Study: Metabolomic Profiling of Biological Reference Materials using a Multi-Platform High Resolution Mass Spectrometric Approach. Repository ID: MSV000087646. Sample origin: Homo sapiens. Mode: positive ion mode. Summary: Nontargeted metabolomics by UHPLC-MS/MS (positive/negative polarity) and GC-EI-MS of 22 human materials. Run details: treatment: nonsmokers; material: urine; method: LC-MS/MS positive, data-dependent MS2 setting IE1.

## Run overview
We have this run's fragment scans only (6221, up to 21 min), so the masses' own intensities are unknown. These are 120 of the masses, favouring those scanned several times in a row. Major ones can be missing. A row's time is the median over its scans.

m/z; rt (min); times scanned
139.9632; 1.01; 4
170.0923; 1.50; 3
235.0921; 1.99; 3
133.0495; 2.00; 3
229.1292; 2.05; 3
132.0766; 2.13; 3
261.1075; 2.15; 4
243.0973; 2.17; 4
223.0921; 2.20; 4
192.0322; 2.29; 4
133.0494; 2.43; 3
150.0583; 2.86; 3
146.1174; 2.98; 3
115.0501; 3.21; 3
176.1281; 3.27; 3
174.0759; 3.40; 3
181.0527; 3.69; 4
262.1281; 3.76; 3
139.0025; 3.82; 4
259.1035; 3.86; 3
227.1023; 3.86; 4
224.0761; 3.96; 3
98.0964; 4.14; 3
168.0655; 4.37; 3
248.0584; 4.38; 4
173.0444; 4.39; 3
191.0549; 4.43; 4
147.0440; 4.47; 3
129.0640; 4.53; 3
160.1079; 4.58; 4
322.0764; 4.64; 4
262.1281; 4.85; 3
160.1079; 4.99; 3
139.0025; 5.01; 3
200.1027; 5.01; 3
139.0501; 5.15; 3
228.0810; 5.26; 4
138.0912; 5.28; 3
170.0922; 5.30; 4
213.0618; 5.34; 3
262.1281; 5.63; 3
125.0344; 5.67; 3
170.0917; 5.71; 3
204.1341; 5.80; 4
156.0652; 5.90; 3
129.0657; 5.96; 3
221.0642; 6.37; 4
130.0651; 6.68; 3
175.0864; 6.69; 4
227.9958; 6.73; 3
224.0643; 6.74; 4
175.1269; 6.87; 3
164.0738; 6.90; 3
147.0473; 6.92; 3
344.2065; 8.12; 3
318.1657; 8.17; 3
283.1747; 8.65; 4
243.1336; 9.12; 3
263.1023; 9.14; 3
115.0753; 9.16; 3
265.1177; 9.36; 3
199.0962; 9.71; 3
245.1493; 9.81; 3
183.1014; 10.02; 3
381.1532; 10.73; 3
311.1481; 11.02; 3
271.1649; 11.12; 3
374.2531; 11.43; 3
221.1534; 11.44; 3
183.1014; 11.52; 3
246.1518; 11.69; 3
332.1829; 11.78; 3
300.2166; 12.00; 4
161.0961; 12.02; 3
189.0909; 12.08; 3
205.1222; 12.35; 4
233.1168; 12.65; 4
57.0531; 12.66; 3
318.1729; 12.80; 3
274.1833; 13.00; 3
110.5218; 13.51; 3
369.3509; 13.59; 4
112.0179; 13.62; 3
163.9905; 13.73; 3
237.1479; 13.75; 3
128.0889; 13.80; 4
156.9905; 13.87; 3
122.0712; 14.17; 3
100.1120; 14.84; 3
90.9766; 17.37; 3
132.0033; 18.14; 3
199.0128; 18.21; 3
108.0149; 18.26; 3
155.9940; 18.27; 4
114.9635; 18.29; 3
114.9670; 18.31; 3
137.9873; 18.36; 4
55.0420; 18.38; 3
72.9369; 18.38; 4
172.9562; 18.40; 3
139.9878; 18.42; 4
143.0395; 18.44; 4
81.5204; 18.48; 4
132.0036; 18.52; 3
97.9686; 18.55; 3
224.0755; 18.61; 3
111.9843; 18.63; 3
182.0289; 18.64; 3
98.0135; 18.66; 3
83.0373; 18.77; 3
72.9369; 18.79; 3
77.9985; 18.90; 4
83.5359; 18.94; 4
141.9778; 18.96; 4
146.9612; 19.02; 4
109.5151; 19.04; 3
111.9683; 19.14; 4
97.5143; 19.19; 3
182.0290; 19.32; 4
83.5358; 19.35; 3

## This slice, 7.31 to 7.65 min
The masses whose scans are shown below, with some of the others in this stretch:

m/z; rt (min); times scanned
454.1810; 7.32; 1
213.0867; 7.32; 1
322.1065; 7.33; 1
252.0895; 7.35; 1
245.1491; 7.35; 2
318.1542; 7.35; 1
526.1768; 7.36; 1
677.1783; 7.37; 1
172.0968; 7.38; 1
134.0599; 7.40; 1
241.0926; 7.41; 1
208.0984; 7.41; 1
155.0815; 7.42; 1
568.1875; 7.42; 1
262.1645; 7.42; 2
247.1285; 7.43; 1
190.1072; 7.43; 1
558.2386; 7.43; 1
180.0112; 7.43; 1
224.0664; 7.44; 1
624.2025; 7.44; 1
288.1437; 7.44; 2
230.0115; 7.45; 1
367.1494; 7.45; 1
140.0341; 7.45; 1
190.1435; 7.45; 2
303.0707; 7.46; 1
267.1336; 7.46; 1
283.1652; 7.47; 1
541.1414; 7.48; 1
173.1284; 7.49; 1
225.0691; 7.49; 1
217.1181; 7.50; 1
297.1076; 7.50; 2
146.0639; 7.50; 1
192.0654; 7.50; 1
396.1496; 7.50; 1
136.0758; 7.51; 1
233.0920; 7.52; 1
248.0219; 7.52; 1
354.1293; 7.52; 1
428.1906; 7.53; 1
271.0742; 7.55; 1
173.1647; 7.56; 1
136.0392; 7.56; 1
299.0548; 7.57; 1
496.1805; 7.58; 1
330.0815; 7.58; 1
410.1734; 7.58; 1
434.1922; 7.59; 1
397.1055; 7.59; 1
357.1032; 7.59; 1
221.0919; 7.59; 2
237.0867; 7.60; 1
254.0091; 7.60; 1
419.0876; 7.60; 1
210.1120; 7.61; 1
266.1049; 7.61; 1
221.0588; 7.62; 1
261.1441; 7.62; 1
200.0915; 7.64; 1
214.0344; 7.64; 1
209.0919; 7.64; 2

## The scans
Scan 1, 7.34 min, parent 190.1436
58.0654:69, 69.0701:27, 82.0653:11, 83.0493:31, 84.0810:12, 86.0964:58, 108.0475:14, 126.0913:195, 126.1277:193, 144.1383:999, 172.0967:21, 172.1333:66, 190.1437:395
Likely formula C9H19NO3 ([M+H]+, ion C9H20NO3+). Class: Carboxylic acids and derivatives.
Ranked candidates for C9H19NO3 [M+H]+:
- 19% 2-(2-hydroxypropylamino)-3-methylpentanoic acid, CCC(C)C(NCC(C)O)C(=O)O
- 13% 2-(2-hydroxypropylamino)hexanoic acid, CCCCC(NCC(C)O)C(=O)O
- 4% 2-(2-hydroxypropylamino)-4-methylpentanoic acid, CC(C)CC(NCC(C)O)C(=O)O
- 64% none of these
Fragment ions:
- m/z 190.1437 C9H20NO3+ precursor
- m/z 172.1333 C9H18NO2+ loss of H2O
- m/z 144.1383 C8H18NO+ loss of CH2O2
- m/z 126.1277 C8H16N+ loss of CH2O2 + H2O
- m/z 126.0913 C7H12NO+
- m/z 86.0964 C5H12N+ loss of C4H8O3
- m/z 58.0654 C3H8N+ loss of C6H12O3

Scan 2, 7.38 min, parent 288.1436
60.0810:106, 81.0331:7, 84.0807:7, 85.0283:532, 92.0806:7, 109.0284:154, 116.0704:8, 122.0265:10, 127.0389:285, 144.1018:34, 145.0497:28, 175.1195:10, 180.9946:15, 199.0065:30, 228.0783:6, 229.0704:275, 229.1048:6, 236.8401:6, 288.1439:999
The ion is C13H22NO6+. Class: Fatty Acyls.
Fragment ions:
- m/z 288.1439 C13H22NO6+ precursor
- m/z 229.0704 C10H13O6+ loss of C3H9N
- m/z 145.0497 C6H9O4+ loss of C7H13NO2
- m/z 144.1018 C7H14NO2+ loss of C6H8O4
- m/z 127.0389 C6H7O3+ loss of C7H15NO3
- m/z 109.0284 C6H5O2+ loss of C7H17NO4
- m/z 85.0283 C4H5O2+
- m/z 60.0810 C3H10N+

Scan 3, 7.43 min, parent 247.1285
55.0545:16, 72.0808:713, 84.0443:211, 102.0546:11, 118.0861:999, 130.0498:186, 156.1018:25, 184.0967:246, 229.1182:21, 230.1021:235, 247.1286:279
The ion is C10H19N2O5+. Class: Carboxylic acids and derivatives.
Fragment ions:
- m/z 247.1286 C10H19N2O5+ precursor
- m/z 230.1021 C10H16NO5+ loss of NH3
- m/z 184.0967 C9H14NO3+ loss of CH5NO2
- m/z 130.0498 C5H8NO3+ loss of C5H11NO2
- m/z 118.0861 C5H12NO2+ loss of C5H7NO3
- m/z 84.0443 C4H6NO+ loss of C6H13NO4
- m/z 72.0808 C4H10N+ loss of C6H9NO5

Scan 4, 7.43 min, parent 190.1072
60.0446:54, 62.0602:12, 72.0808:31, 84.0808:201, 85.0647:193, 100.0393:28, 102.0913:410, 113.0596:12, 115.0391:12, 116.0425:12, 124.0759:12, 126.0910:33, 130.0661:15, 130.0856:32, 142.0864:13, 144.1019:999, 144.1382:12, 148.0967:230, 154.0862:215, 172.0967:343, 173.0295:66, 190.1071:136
The ion is C8H16NO4+.
Fragment ions:
- m/z 190.1071 C8H16NO4+ precursor
- m/z 172.0967 C8H14NO3+ loss of H2O
- m/z 154.0862 C8H12NO2+ loss of 2 H2O
- m/z 148.0967 C6H14NO3+ loss of C2H2O
- m/z 144.1019 C7H14NO2+ loss of CH2O2
- m/z 102.0913 C5H12NO+ loss of C3H4O3
- m/z 85.0647 C5H9O+ loss of C3H7NO3
- m/z 84.0808 C5H10N+ loss of C3H6O4
- m/z 60.0446 C2H6NO+ loss of C6H10O3

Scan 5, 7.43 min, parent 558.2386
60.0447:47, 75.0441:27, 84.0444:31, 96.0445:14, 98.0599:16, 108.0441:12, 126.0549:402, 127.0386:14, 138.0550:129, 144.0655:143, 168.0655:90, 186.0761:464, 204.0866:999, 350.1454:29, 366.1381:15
The ion is C22H40NO15+. Class: Organooxygen compounds.
Fragment ions:
- m/z 204.0866 C8H14NO5+
- m/z 186.0761 C8H12NO4+
- m/z 168.0655 C8H10NO3+
- m/z 144.0655 C6H10NO3+
- m/z 138.0550 C7H8NO2+
- m/z 126.0549 C6H8NO2+
- m/z 60.0447 C2H6NO+

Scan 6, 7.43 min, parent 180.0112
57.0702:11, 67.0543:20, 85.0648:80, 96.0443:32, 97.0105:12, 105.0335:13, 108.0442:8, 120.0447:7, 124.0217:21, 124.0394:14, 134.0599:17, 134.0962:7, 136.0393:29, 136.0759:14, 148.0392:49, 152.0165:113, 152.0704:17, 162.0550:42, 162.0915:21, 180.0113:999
Ion formula probably C8H6NO2S+.

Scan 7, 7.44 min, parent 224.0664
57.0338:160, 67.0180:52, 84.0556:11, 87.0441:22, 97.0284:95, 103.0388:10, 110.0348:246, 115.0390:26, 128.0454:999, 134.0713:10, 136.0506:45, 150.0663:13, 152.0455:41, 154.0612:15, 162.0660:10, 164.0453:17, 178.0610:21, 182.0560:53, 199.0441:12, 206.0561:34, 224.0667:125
The ion is C9H10N3O4+.
Fragment ions:
- m/z 224.0667 C9H10N3O4+ precursor
- m/z 182.0560 C7H8N3O3+ loss of C2H2O
- m/z 152.0455 C6H6N3O2+ loss of C3H4O2
- m/z 136.0506 C6H6N3O+ loss of C3H4O3
- m/z 128.0454 C4H6N3O2+ loss of C5H4O2
- m/z 110.0348 C4H4N3O+ loss of C5H6O3
- m/z 97.0284 C5H5O2+ loss of C4H5N3O2
- m/z 67.0180 C4H3O+ loss of C5H7N3O3
- m/z 57.0338 C3H5O+ loss of C6H5N3O3

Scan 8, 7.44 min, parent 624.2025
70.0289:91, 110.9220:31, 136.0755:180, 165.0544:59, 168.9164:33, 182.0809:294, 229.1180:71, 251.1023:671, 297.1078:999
Tentative formulas, best first: C27H34N3O14+ 0.67. If right, neutral C27H33N3O14, [M+H]+. Under C27H34N3O14+: assigned ions: 297.1078 C13H17N2O6+, 251.1023 C12H15N2O4+, 229.1180 C10H17N2O4+, 182.0809 C9H12NO3+, 165.0544 C9H9O3+, 136.0755 C8H10NO+, 70.0289 C3H4NO+.

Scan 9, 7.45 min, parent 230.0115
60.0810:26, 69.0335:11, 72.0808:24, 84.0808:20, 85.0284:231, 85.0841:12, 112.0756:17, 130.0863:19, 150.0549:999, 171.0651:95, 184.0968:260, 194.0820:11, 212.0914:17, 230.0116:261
The ion is C8H8NO5S+. Another ion of the same compound would help confirm this.
Fragment ions:
- m/z 230.0116 C8H8NO5S+ precursor
- m/z 150.0549 C8H8NO2+ loss of SO3
- m/z 85.0284 C4H5O2+ loss of C4H3NO3S

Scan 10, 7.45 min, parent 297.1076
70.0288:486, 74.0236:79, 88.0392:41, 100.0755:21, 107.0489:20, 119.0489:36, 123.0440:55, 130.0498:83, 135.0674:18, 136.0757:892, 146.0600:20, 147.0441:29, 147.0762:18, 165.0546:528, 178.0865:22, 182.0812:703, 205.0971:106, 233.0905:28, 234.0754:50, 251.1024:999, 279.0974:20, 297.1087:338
The ion is C13H17N2O6+.
Fragment ions:
- m/z 297.1087 C13H17N2O6+ precursor
- m/z 251.1024 C12H15N2O4+ loss of CH2O2
- m/z 234.0754 C12H12NO4+ loss of CH5NO2
- m/z 205.0971 C11H13N2O2+ loss of C2H4O4
- m/z 182.0812 C9H12NO3+ loss of C4H5NO3
- m/z 165.0546 C9H9O3+ loss of C4H8N2O3
- m/z 136.0757 C8H10NO+ loss of C5H7NO5
- m/z 130.0498 C5H8NO3+ loss of C8H9NO3
- m/z 123.0440 C7H7O2+ loss of C6H10N2O4
- m/z 88.0392 C3H6NO2+
- m/z 74.0236 C2H4NO2+
- m/z 70.0288 C3H4NO+

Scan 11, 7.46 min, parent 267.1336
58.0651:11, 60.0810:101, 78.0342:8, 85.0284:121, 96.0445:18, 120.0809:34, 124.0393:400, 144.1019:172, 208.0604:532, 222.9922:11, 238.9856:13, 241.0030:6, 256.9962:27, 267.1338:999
The ion is C13H19N2O4+.
Fragment ions:
- m/z 267.1338 C13H19N2O4+ precursor
- m/z 208.0604 C10H10NO4+ loss of C3H9N
- m/z 144.1019 C7H14NO2+ loss of C6H5NO2
- m/z 124.0393 C6H6NO2+ loss of C7H13NO2
- m/z 120.0809 C8H10N+ loss of C5H9NO4
- m/z 85.0284 C4H5O2+ loss of C9H14N2O2
- m/z 60.0810 C3H10N+

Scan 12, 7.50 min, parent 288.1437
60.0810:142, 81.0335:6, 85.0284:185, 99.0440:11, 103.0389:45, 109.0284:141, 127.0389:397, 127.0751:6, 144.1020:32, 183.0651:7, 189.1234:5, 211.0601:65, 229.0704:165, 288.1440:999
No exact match. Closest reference: CAR 6:1;O2 ([M+H]+ 290.1598), shifted by -2.0157 (-H2). That gives C13H21NO6 ([M+H]+). The scaffold is a hypothesis.
Fragment ions:
- m/z 288.1440 C13H22NO6+ precursor
- m/z 229.0704 C10H13O6+ loss of C3H9N
- m/z 211.0601 C10H11O5+
- m/z 144.1020 C7H14NO2+ loss of C6H8O4
- m/z 127.0389 C6H7O3+ loss of C7H15NO3
- m/z 109.0284 C6H5O2+ loss of C7H17NO4
- m/z 99.0440 C5H7O2+ loss of C8H15NO4
- m/z 85.0284 C4H5O2+
- m/z 81.0335 C5H5O+
- m/z 60.0810 C3H10N+

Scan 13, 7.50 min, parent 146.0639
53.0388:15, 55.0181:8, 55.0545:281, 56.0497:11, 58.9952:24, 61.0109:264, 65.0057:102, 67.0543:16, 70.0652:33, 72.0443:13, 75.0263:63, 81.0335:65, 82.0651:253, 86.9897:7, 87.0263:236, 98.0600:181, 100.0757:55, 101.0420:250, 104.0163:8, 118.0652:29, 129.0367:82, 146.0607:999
Mass differences fit NH3 to 129.0367, CH3NO to 101.0420, CH4S to 98.0600. Small ions: 100.0757 C5H10NO+, 98.0600 C5H8NO+, 82.0651 C5H8N+, 70.0652 C4H8N+, 67.0543 C5H7+, 55.0545 C4H7+, 53.0388 C4H5+.

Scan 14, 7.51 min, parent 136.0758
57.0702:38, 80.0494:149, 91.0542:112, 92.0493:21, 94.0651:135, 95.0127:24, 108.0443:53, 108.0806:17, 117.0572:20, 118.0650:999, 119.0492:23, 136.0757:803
The ion is C8H10NO+. Possibly formed in the source.
Fragment ions:
- m/z 136.0757 C8H10NO+ precursor
- m/z 118.0650 C8H8N+ loss of H2O
- m/z 108.0443 C6H6NO+ loss of C2H4
- m/z 94.0651 C6H8N+ loss of C2H2O
- m/z 91.0542 C7H7+ loss of CH3NO
- m/z 80.0494 C5H6N+ loss of C3H4O

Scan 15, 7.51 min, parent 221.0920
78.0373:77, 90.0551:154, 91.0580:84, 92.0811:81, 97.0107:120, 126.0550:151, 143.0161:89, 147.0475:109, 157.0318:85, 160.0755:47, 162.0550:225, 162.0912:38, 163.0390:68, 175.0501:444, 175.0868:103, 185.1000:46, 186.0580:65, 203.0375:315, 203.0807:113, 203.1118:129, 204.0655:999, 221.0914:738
[M+H]+ of C11H12N2O3; a weak lead is 5-hydroxy-l-tryptophan, NC(Cc1c[nH]c2ccc(O)cc12)C(=O)O or something close to it.
Ranked candidates for C11H12N2O3 [M+H]+:
- 33% 5-hydroxy-l-tryptophan, NC(Cc1c[nH]c2ccc(O)cc12)C(=O)O
- 4% NC(Cc1c[nH]c2cc(O)ccc12)C(=O)O
- 3% 3-(2-amino-5-hydroxy-1H-indol-3-yl)propanoic acid, Nc1[nH]c2ccc(O)cc2c1CCC(=O)O
- 60% none of these
Fragment ions:
- m/z 221.0914 C11H13N2O3+ precursor
- m/z 204.0655 C11H10NO3+ loss of NH3
- m/z 203.0807 C11H11N2O2+ loss of H2O
- m/z 175.0868 C10H11N2O+ loss of CH2O2
- m/z 175.0501 C9H7N2O2+ loss of C2H6O
- m/z 163.0390 C9H7O3+ loss of C2H6N2
- m/z 162.0550 C9H8NO2+ loss of C2H5NO
- m/z 160.0755 C10H10NO+ loss of CH3NO2
- m/z 126.0550 C6H8NO2+ loss of C5H5NO
- m/z 90.0551 C3H8NO2+ loss of C8H5NO

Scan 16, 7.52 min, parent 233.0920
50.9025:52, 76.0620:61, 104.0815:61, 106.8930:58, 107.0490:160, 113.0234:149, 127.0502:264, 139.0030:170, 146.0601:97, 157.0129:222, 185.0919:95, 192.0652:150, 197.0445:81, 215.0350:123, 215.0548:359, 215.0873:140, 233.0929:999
The ion is C12H13N2O3+. Another ion of the same compound would help confirm this.

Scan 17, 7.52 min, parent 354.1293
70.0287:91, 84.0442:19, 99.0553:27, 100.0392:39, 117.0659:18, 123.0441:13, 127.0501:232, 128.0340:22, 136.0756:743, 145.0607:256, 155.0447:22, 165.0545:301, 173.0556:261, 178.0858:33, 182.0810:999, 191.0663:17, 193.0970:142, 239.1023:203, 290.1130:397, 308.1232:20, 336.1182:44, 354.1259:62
[M+H]+ of C15H19N3O7; a weak lead is Asp-Gly-Tyr, NC(CC(=O)O)C(=O)NCC(=O)NC(Cc1ccc(O)cc1)C(=O)O or something close to it.
Fragment ions:
- m/z 354.1259 C15H20N3O7+ precursor
- m/z 336.1182 C15H18N3O6+ loss of H2O
- m/z 290.1130 C14H16N3O4+ loss of CH2O2 + H2O
- m/z 239.1023 C11H15N2O4+ loss of C4H5NO3
- m/z 193.0970 C10H13N2O2+ loss of C5H7NO5
- m/z 182.0810 C9H12NO3+ loss of C6H8N2O4
- m/z 173.0556 C6H9N2O4+ loss of C9H11NO3
- m/z 165.0545 C9H9O3+ loss of C6H11N3O4
- m/z 145.0607 C5H9N2O3+
- m/z 136.0756 C8H10NO+
- m/z 127.0501 C5H7N2O2+
- m/z 70.0287 C3H4NO+

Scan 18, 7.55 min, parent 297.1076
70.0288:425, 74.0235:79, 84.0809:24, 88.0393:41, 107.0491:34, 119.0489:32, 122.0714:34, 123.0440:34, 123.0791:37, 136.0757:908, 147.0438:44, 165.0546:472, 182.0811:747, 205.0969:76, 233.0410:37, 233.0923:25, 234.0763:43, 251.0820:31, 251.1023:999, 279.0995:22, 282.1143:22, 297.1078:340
Tentatively NC(CC(=O)NC(Cc1ccc(O)cc1)C(=O)O)C(=O)O (C13H16N2O6, [M+H]+).
Ranked candidates for C13H16N2O6 [M+H]+:
- 61% NC(CC(=O)NC(Cc1ccc(O)cc1)C(=O)O)C(=O)O
- 9% Aspartyltyrosine, NC(CC(=O)O)C(=O)NC(Cc1ccc(O)cc1)C(=O)O
- 30% none of these
Fragment ions:
- m/z 297.1078 C13H17N2O6+ precursor
- m/z 251.1023 C12H15N2O4+ loss of CH2O2
- m/z 234.0763 C12H12NO4+ loss of CH5NO2
- m/z 205.0969 C11H13N2O2+ loss of C2H4O4
- m/z 182.0811 C9H12NO3+ loss of C4H5NO3
- m/z 165.0546 C9H9O3+ loss of C4H8N2O3
- m/z 147.0438 C9H7O2+ loss of C4H10N2O4
- m/z 136.0757 C8H10NO+ loss of C5H7NO5
- m/z 88.0393 C3H6NO2+
- m/z 74.0235 C2H4NO2+
- m/z 70.0288 C3H4NO+

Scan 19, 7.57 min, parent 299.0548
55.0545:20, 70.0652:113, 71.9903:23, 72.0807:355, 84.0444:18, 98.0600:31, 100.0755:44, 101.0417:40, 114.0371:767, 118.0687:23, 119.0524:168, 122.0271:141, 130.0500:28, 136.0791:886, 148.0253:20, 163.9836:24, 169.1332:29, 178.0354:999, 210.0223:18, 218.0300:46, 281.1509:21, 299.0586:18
Tentatively Sulforaphane-cysteine, C[S+]([O-])CCCCNC(=S)SCC(N)C(=O)O (C9H18N2O3S3, [M+H]+). Class: Carboxylic acids and derivatives.
Ranked candidates for C9H18N2O3S3 [M+H]+:
- 53% Sulforaphane-cysteine, C[S+]([O-])CCCCNC(=S)SCC(N)C(=O)O
- 47% none of these
Fragment ions:
- m/z 299.0586 C9H19N2O3S3+ precursor
- m/z 218.0300 C8H12NO2S2+
- m/z 178.0354 C6H12NOS2+ loss of C3H7NO2S
- m/z 136.0791 C5H14NOS+ loss of C4H5NO2S2
- m/z 122.0271 C3H8NO2S+ loss of C6H11NOS2
- m/z 119.0524 C5H11OS+ loss of C4H8N2O2S2
- m/z 114.0371 C5H8NS+ loss of C4H11NO3S2
- m/z 101.0417 C5H9S+ loss of C4H10N2O3S2
- m/z 100.0755 C5H10NO+ loss of C4H9NO2S3
- m/z 72.0807 C4H10N+
- m/z 70.0652 C4H8N+

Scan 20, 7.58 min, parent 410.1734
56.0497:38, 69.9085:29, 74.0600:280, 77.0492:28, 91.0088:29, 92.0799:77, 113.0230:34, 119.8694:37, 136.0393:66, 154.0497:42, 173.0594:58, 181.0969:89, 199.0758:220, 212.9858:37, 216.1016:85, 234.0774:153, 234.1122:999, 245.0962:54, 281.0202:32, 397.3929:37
Small ions: 74.0600 C3H8NO+. Tentative formulas, best first: C19H28N3O5S+ 0.10.

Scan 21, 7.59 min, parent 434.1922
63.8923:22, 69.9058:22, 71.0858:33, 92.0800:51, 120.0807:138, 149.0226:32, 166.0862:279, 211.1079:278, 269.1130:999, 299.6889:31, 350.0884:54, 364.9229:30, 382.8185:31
Ion formula probably C21H28N3O7+.
Fragment ions:
- m/z 269.1130 C12H17N2O5+ loss of C9H11NO2
- m/z 211.1079 C10H15N2O3+
- m/z 166.0862 C9H12NO2+
- m/z 120.0807 C8H10N+

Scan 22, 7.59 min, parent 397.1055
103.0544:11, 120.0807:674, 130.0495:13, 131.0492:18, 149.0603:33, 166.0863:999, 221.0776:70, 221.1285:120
Small ions: 166.0863 C9H12NO2+, 120.0807 C8H10N+.

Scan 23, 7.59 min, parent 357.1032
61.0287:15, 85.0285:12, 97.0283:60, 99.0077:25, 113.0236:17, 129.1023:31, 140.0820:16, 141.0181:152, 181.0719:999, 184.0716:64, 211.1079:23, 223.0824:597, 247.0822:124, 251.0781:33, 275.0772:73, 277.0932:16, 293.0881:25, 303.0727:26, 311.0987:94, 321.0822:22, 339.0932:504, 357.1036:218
Mass differences fit H2O to 339.0932, C6H8O6 to 181.0719. Tentative formulas, best first: C13H17N4O8+ 0.71. If right, neutral C13H16N4O8, [M+H]+. Under C13H17N4O8+: fragment formulas: 339.0932 C13H15N4O7+, 311.0987 C12H15N4O6+, 275.0772 C12H11N4O4+, 247.0822 C11H11N4O3+, 223.0824 C9H11N4O3+, 184.0716 C7H10N3O3+, 181.0719 C7H9N4O2+, 141.0181 C6H5O4+, 97.0283 C5H5O2+.

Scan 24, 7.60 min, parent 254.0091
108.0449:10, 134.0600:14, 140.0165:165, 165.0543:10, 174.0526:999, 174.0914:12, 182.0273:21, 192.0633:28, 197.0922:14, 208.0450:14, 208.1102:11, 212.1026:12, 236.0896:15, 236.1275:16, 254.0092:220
[M+Na]+ of C8H9NO5S, probably Paracetamol sulfate, CC(=O)Nc1ccc(OS(=O)(=O)O)cc1. Class: Organic sulfuric acids and derivatives.
Ranked candidates for C8H9NO5S [M+Na]+:
- 81% Paracetamol sulfate, CC(=O)Nc1ccc(OS(=O)(=O)O)cc1
- 19% none of these
Fragment ions:
- m/z 254.0092 C8H9NNaO5S+ precursor
- m/z 174.0526 C8H9NNaO2+ loss of SO3
- m/z 140.0165 C6H6NOS+ loss of C2H3NaO4

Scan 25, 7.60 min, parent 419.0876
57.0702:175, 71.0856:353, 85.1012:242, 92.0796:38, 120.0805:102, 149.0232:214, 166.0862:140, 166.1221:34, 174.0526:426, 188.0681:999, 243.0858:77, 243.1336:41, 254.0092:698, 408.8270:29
Tentative formulas, best first: C17H20N2NaO7S+ 0.56. If right, neutral C17H20N2O7S, [M+Na]+. Under C17H20N2NaO7S+: assigned product ions: 254.0092 C8H9NNaO5S+, 243.0858 C11H15O6+, 188.0681 C9H11NNaO2+, 174.0526 C8H9NNaO2+, 166.0862 C9H12NO2+, 149.0232 C8H5O3+, 120.0805 C8H10N+, 85.1012 C6H13+, 71.0856 C5H11+, 57.0702 C4H9+.

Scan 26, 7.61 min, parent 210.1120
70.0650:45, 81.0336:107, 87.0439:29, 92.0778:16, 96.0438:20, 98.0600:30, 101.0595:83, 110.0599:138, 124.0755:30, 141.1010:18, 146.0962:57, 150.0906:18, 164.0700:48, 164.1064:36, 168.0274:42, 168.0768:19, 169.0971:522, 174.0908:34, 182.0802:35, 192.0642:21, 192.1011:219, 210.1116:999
Likely formula C11H15NO3 ([M+H]+, ion C11H16NO3+).
Fragment ions:
- m/z 210.1116 C11H16NO3+ precursor
- m/z 192.1011 C11H14NO2+ loss of H2O
- m/z 182.0802 C9H12NO3+ loss of C2H4
- m/z 174.0908 C11H12NO+ loss of 2 H2O
- m/z 164.1064 C10H14NO+ loss of CH2O2
- m/z 164.0700 C9H10NO2+ loss of C2H6O
- m/z 146.0962 C10H12N+ loss of CH2O2 + H2O
- m/z 124.0755 C7H10NO+ loss of C4H6O2
- m/z 110.0599 C6H8NO+ loss of C5H8O2
- m/z 101.0595 C5H9O2+ loss of C6H7NO
- m/z 98.0600 C5H8NO+ loss of C6H8O2
- m/z 87.0439 C4H7O2+ loss of C7H9NO
- m/z 81.0336 C5H5O+ loss of C6H11NO2
- m/z 70.0650 C4H8N+ loss of C7H8O3

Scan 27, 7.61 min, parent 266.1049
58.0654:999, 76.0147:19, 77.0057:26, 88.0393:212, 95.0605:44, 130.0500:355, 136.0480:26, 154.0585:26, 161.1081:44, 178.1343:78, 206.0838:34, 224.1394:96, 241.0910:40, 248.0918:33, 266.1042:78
Ion formula probably C10H20NO5S+. Another ion of the same compound would help confirm this.
Fragment ions:
- m/z 266.1042 C10H20NO5S+ precursor
- m/z 130.0500 C5H8NO3+ loss of C5H12O2S
- m/z 88.0393 C3H6NO2+ loss of C7H14O3S
- m/z 58.0654 C3H8N+

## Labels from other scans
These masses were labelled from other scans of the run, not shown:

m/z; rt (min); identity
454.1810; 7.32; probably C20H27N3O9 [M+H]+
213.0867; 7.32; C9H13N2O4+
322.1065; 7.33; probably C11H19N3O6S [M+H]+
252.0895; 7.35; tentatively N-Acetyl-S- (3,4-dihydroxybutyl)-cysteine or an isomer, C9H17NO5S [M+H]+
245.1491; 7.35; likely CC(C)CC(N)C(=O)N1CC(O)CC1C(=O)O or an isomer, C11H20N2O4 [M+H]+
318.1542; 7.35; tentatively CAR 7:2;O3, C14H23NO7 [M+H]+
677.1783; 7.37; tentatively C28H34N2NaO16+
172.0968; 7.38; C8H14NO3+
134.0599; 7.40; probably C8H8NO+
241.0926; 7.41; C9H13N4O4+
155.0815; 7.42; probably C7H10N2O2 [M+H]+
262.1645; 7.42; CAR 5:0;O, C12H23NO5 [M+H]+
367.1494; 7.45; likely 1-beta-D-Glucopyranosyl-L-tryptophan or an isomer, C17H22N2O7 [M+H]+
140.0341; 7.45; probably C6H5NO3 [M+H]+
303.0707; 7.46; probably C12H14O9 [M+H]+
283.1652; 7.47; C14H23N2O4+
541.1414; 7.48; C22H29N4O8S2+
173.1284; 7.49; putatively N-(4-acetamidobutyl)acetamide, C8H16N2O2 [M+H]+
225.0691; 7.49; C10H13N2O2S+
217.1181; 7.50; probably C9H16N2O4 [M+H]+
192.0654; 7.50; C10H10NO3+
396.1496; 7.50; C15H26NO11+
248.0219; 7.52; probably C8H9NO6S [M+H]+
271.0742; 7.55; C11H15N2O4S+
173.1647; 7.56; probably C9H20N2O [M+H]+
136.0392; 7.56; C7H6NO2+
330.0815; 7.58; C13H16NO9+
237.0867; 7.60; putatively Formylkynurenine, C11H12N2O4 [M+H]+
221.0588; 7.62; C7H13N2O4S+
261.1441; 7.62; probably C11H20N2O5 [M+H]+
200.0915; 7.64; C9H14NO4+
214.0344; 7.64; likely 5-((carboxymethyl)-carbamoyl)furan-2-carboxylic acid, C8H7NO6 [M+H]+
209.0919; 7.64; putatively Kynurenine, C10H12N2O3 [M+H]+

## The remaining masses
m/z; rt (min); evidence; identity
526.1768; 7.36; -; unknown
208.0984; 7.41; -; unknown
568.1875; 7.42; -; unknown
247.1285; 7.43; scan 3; C10H19N2O5+
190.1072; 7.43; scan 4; C8H16NO4+
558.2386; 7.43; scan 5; C22H40NO15+
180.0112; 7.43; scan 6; tentatively C8H6NO2S+
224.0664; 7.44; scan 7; C9H10N3O4+
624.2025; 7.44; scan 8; unknown
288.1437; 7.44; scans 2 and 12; probably C13H21NO6 [M+H]+
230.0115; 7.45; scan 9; probably C8H8NO5S+
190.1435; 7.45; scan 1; probably C9H19NO3 [M+H]+
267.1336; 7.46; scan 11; C13H19N2O4+
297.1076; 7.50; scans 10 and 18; tentatively NC(CC(=O)NC(Cc1ccc(O)cc1)C(=O)O)C(=O)O, C13H16N2O6 [M+H]+
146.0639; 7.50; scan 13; unknown
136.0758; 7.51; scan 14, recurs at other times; C8H10NO+ (perhaps background, or a peak's tail)
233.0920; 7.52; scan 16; probably C12H13N2O3+
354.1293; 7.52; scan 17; tentatively Asp-Gly-Tyr or an isomer, C15H19N3O7 [M+H]+
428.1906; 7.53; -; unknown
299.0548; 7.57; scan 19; tentatively Sulforaphane-cysteine, C9H18N2O3S3 [M+H]+
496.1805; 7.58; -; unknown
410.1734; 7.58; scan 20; unknown
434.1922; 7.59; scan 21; tentatively C21H28N3O7+
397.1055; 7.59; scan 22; unknown
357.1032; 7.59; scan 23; unknown
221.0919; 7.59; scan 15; tentatively 5-hydroxy-l-tryptophan or an isomer, C11H12N2O3 [M+H]+
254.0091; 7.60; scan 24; likely Paracetamol sulfate, C8H9NO5S [M+Na]+
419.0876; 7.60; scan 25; unknown
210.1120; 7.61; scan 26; probably C11H15NO3 [M+H]+
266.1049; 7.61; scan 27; tentatively C10H20NO5S+